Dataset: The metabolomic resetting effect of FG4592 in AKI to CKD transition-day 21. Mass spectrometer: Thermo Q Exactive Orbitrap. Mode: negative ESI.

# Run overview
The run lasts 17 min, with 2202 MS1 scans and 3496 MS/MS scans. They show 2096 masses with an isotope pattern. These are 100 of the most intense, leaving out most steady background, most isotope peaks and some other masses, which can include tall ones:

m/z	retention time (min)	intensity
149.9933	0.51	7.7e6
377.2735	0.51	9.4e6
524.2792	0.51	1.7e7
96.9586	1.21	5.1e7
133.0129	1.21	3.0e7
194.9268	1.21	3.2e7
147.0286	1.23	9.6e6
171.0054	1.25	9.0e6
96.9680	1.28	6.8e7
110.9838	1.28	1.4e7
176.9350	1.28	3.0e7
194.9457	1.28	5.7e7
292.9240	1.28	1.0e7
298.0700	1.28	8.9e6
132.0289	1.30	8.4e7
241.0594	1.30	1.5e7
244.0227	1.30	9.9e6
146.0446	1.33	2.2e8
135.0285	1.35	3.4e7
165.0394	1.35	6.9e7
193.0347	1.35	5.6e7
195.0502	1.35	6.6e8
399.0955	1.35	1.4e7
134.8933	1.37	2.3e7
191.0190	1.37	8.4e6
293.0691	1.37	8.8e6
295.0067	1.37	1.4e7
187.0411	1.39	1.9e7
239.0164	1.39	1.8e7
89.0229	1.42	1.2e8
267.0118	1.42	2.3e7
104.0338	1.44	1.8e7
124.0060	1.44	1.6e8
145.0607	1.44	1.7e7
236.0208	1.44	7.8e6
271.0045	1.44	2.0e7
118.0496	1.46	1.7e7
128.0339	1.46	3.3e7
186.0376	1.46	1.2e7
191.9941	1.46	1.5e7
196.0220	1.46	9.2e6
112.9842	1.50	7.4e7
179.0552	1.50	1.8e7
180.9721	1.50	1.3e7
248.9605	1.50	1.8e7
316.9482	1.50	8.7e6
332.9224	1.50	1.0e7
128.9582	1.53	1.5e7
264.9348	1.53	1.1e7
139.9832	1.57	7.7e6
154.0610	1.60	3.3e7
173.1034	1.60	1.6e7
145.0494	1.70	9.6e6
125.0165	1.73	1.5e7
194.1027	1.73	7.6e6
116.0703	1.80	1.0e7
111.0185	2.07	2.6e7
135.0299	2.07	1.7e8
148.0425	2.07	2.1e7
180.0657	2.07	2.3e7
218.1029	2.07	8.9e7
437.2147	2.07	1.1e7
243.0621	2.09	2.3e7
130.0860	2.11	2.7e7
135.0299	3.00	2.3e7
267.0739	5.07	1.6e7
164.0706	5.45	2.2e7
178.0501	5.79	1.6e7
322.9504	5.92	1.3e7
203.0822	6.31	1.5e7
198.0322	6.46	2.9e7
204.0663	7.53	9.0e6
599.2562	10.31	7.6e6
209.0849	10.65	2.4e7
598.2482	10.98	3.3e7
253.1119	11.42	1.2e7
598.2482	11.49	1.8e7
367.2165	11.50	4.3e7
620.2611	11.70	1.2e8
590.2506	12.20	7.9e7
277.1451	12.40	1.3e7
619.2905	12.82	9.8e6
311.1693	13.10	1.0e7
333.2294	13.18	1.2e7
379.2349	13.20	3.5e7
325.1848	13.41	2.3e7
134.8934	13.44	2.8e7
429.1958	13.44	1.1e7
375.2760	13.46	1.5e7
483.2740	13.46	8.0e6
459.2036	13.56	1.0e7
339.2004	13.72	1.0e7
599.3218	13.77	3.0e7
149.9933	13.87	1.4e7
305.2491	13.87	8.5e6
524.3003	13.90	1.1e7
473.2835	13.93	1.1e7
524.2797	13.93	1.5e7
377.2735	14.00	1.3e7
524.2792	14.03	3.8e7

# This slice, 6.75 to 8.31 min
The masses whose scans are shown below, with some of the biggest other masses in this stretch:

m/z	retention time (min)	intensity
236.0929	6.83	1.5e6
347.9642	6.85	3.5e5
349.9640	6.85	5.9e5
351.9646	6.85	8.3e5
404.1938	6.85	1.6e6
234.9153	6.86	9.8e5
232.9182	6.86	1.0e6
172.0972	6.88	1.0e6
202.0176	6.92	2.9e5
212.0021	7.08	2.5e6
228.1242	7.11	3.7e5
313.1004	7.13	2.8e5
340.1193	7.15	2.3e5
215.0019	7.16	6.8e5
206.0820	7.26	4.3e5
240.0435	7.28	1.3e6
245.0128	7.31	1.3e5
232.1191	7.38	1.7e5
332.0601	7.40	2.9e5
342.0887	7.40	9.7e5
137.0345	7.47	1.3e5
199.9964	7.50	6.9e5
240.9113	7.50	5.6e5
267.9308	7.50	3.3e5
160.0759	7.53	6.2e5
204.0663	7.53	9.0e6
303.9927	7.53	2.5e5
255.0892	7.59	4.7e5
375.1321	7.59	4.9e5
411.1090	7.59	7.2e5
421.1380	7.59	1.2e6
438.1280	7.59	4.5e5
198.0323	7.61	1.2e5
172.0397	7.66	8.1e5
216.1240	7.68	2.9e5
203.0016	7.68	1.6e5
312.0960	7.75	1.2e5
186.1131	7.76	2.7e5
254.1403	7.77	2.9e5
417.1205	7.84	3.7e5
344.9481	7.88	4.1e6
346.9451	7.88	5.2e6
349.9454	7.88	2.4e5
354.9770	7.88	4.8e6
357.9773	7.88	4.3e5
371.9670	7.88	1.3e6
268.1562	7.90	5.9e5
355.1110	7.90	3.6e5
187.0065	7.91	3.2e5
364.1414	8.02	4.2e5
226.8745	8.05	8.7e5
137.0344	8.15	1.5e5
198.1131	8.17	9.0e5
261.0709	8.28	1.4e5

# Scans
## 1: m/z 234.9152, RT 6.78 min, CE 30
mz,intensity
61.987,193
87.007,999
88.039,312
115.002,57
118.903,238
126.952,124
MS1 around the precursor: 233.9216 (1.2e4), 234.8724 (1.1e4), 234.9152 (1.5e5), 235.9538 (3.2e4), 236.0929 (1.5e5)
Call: No confident match or formula.

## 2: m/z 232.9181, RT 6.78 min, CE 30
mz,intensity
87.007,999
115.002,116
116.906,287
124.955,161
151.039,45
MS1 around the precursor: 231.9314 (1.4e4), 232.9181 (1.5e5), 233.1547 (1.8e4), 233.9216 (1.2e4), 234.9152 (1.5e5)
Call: Tentative composition C5H4Cl3O4-. This ion alone may not settle the call.
Annotated peaks: 124.955: C3H3Cl2O- (C2HClO3 lost); 115.002: C4H3O4- (CHCl3 lost); 87.007: C3H3O3- (C2HCl3O lost)

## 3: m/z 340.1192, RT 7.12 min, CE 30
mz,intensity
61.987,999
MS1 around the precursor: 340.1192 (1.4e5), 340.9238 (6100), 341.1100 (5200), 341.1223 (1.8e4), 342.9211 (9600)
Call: Tentative formulas, best first: C19H18NO5-, score 0.38.

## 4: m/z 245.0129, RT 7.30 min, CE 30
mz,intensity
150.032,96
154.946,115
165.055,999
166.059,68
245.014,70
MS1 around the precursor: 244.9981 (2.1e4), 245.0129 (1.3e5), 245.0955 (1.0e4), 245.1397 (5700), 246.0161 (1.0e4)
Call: Likely formula C9H10O6S ([M-H]-, ion C9H9O6S-).
Annotated peaks: 165.055: C9H9O3- (SO3 lost)
Chance of each structure for C9H10O6S [M-H]-: Paeonol sulfate, COc1ccc(C(C)=O)c(OS(=O)(=O)O)c1 (0.13); not listed (0.87)

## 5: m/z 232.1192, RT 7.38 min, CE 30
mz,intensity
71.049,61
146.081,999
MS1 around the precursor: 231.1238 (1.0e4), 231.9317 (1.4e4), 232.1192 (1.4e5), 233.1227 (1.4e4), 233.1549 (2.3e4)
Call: Composition C10H18NO5-; not identified further.
Annotated peaks: 146.081: C6H12NO3- (C4H6O2 lost); 71.049: C4H7O- (C6H11NO4 lost)

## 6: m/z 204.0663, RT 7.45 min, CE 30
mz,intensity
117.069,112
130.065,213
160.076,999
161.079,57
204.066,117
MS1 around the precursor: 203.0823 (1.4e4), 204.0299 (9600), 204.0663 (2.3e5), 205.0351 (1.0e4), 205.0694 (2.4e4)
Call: Likely formula C11H11NO3 ([M-H]-, ion C11H10NO3-).
Annotated peaks: 204.066: C11H10NO3- (precursor); 160.076: C10H10NO- (CO2 lost); 130.065: C9H8N- (C2H2O3 lost); 117.069: C9H9- (C2HNO3 lost)
Chance of each structure for C11H11NO3 [M-H]-: N-Cinnamoylglycine, O=C(O)CNC(=O)C=Cc1ccccc1 (0.48); not listed (0.52)

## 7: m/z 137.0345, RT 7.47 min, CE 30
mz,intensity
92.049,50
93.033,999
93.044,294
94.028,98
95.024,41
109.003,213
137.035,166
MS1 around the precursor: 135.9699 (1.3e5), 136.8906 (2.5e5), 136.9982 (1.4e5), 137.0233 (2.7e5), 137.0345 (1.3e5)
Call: Likely formula C6H6N2O2 ([M-H]-, ion C6H5N2O2-). The spectrum may be mixed.

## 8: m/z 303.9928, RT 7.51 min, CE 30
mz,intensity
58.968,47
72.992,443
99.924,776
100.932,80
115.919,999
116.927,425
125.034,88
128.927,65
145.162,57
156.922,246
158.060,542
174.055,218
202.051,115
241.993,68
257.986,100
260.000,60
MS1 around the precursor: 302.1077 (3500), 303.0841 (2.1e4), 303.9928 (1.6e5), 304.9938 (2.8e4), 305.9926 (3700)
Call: Neutral losses: CH2O2 to 257.986. Fragments with one fitting formula: 72.992 C2HO3-.

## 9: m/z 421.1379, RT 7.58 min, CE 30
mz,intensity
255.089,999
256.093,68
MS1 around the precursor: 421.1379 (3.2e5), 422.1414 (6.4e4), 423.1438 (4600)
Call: Composition C18H21N4O8-; not identified further.
Annotated peaks: 255.089: C6H15N4O7- (C12H6O lost)

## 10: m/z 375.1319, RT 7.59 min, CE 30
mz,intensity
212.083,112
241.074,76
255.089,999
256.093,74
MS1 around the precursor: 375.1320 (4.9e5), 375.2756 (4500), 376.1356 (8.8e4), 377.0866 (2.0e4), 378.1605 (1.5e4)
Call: Comes out with scan 9, and together they fit one molecule, C17H20N4O6, as [M+HCOO]- there and [M-H]- here. Likely Riboflavin, Cc1cc2nc3c(=O)[nH]c(=O)nc-3n(CC(O)C(O)C(O)CO)c2cc1C (C17H20N4O6, [M-H]-).
Chance of each structure for C17H20N4O6 [M-H]-: Riboflavin, Cc1cc2nc3c(=O)[nH]c(=O)nc-3n(CC(O)C(O)C(O)CO)c2cc1C (0.79); Cc1cc(CC(O)C(O)C(O)CO)c2nc3[nH]c(=O)[nH]c(=O)c3nc2c1C (0.07); Cc1cc2nc(-c3nnco3)c(=O)n(CC(O)C(O)C(O)CO)c2cc1C (0.04); not listed (0.10)

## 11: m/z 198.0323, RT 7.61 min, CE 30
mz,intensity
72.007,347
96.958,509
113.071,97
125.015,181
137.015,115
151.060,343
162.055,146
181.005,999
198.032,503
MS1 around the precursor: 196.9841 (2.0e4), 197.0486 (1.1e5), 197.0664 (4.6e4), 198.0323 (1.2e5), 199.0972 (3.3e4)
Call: [M-H]- of C9H10ClNO2; best candidate, uncertain: 2-Chloro-phenylalanine, NC(Cc1ccccc1Cl)C(=O)O.
Annotated peaks: 198.032: C9H9ClNO2- (precursor); 181.005: C9H6ClO2- (NH3 lost); 162.055: C9H8NO2- (HCl lost); 137.015: C8H6Cl- (CH3NO2 lost); 125.015: C7H6Cl- (C2H3NO2 lost); 72.007: C2H2NO2- (C7H7Cl lost)
Chance of each structure for C9H10ClNO2 [M-H]-: 2-Chloro-phenylalanine, NC(Cc1ccccc1Cl)C(=O)O (0.51); Fenclonine, NC(Cc1ccc(Cl)cc1)C(=O)O (0.10); 3-chloro-phenylalanine, NC(Cc1cccc(Cl)c1)C(=O)O (0.06); not listed (0.33)

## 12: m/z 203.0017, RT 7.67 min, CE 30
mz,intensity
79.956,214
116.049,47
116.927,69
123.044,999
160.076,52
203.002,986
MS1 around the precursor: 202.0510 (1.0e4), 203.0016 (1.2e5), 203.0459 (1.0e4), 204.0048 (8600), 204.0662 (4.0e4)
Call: Likely formula C7H8O5S ([M-H]-, ion C7H7O5S-).
Annotated peaks: 203.002: C7H7O5S- (precursor); 123.044: C7H7O2- (SO3 lost)

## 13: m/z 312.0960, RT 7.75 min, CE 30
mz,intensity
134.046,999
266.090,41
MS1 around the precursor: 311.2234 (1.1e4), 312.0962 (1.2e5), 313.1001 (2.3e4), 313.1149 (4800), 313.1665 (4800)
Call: Composition C11H14N5O6-; not identified further. Class: Purine nucleosides.
Annotated peaks: 266.090: C10H12N5O4- (CH2O2 lost)

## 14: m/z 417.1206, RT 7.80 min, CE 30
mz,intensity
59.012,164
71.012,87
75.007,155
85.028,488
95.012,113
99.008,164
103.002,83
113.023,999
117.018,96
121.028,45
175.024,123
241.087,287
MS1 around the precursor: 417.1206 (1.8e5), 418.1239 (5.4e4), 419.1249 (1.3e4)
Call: Likely formula C21H22O9 ([M-H]-, ion C21H21O9-).
Annotated peaks: 241.087: C15H13O3- (C6H8O6 lost); 175.024: C6H7O6-; 121.028: C7H5O2-; 117.018: C4H5O4-; 113.023: C5H5O3-; 103.002: C3H3O4-; 99.008: C4H3O3-; 95.012: C5H3O2-; 85.028: C4H5O2-; 75.007: C2H3O3-; 71.012: C3H3O2-; 59.012: C2H3O2-
Chance of each structure for C21H22O9 [M-H]-: Equol 4'-O-glucuronide, O=C(O)C1OC(Oc2ccc(C3COc4cc(O)ccc4C3)cc2)C(O)C(O)C1O (0.15); Equol 7-O-glucuronide, O=C(O)C1OC(Oc2ccc3c(c2)OCC(c2ccc(O)cc2)C3)C(O)C(O)C1O (0.13); not listed (0.72)

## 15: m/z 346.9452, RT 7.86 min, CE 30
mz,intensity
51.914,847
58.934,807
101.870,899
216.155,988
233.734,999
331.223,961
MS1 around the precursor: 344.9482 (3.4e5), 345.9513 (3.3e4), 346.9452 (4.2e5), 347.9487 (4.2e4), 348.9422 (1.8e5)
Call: Reads as inorganic or metal-containing ion.

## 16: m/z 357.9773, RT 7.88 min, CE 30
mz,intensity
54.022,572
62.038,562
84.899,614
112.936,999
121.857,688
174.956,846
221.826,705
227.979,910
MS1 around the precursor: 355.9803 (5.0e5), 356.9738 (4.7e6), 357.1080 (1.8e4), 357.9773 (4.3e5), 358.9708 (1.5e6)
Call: Reads as inorganic or metal-containing ion.

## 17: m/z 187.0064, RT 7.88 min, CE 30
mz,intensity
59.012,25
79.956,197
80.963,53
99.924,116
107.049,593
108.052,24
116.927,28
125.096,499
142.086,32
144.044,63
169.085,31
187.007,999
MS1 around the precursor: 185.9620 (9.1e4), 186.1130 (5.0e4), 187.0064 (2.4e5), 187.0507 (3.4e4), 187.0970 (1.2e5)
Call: Likely formula C7H8O4S ([M-H]-, ion C7H7O4S-).
Annotated peaks: 187.007: C7H7O4S- (precursor); 107.049: C7H7O- (SO3 lost); 80.963: HO3S- (C7H6O lost); 59.012: C2H3O2- (C5H4O2S lost)
Chance of each structure for C7H8O4S [M-H]-: o-cresol sulfate, Cc1ccccc1OS(=O)(=O)O (0.10); p-Cresol sulfate, Cc1ccc(OS(=O)(=O)O)cc1 (0.09); (3-methylphenyl) hydrogen sulfate, Cc1cccc(OS(=O)(=O)O)c1 (0.04); not listed (0.77)

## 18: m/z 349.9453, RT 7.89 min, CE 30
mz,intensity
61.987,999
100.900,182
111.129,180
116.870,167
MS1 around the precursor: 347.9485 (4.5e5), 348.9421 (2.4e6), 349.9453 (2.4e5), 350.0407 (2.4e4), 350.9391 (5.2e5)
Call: Reads as inorganic or metal-containing ion.

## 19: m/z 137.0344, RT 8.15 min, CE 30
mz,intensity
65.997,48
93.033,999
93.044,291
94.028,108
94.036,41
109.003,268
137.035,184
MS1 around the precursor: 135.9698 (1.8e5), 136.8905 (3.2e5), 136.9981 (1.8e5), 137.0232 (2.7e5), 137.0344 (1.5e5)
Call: Likely formula C6H6N2O2 ([M-H]-, ion C6H5N2O2-). The spectrum may be mixed.

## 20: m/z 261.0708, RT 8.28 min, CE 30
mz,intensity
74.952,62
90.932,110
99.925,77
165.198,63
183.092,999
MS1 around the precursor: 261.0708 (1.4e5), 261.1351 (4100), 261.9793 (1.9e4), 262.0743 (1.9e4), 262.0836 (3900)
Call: Tentative formulas, best first: C13H13N2O2S-, score 0.16.

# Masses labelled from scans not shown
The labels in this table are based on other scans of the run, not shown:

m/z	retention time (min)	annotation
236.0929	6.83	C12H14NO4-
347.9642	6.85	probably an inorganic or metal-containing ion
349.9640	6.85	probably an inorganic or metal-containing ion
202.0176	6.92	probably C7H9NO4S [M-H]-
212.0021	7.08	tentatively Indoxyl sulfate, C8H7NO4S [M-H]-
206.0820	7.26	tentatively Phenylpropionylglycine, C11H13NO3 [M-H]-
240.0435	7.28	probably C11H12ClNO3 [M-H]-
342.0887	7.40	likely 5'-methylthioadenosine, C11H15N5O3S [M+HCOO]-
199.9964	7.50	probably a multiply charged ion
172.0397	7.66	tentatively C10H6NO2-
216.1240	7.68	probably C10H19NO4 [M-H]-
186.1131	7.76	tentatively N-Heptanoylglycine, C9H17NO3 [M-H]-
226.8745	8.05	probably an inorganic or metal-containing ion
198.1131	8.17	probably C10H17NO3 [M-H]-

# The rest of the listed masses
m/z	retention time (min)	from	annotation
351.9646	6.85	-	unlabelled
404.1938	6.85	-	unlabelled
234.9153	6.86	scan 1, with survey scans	probably an isotope peak of 232.9182
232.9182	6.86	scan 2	tentatively C5H4Cl3O4-
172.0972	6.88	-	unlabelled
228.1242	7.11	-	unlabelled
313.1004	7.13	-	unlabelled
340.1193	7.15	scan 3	unlabelled
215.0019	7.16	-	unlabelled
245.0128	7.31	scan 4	probably C9H10O6S [M-H]-
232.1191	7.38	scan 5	C10H18NO5-
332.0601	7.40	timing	probably [M+Cl]- of the molecule that gives 342.0887 (likely 5'-methylthioadenosine)
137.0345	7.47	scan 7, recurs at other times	probably C6H6N2O2 [M-H]- (the spectrum may be mixed) (perhaps background, or a peak's tail)
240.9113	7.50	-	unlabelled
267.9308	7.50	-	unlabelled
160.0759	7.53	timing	probably an in-source fragment of the molecule that gives 204.0663 (C11H11NO3)
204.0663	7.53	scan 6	probably C11H11NO3 [M-H]-
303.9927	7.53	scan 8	unlabelled
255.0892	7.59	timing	probably an in-source fragment of the molecule that gives 375.1321 (likely Riboflavin)
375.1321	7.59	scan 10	likely Riboflavin, C17H20N4O6 [M-H]-
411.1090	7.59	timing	probably [M+Cl]- of the molecule that gives 375.1321 (likely Riboflavin)
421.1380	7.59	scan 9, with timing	probably [M+HCOO]- of the molecule that gives 375.1321 (likely Riboflavin)
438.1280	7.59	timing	probably [M+NO3]- of the molecule that gives 375.1321 (likely Riboflavin)
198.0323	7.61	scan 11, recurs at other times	tentatively 2-Chloro-phenylalanine, C9H10ClNO2 [M-H]-, often an added standard (perhaps background, or a peak's tail)
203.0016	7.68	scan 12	probably C7H8O5S [M-H]-
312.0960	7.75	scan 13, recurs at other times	C11H14N5O6- (perhaps background, or a peak's tail)
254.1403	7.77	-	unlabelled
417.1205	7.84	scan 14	probably C21H22O9 [M-H]-
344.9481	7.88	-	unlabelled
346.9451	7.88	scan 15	probably an inorganic or metal-containing ion
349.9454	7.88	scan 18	probably an inorganic or metal-containing ion
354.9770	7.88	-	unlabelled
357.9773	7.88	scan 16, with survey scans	probably an isotope peak of 354.9770
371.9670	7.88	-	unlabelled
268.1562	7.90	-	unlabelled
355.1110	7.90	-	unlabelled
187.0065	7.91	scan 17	probably C7H8O4S [M-H]-
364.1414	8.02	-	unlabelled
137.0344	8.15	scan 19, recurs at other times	probably C6H6N2O2 [M-H]- (the spectrum may be mixed) (perhaps background, or a peak's tail)
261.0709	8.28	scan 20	unlabelled

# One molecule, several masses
- At 7.40 min, 2 masses probably come from one molecule, likely 5'-methylthioadenosine (C11H15N5O3S): 342.0887 [M+HCOO]- and 332.0601 [M+Cl]-.
- At 7.53 min, 2 masses probably come from one molecule, C11H11NO3: 204.0663 [M-H]- and 160.0759 fragment.
- At 7.59 min, 5 masses probably come from one molecule, likely Riboflavin (C17H20N4O6): 375.1321 [M-H]-, 421.1380 [M+HCOO]-, 411.1090 [M+Cl]-, 438.1280 [M+NO3]- and 255.0892 fragment.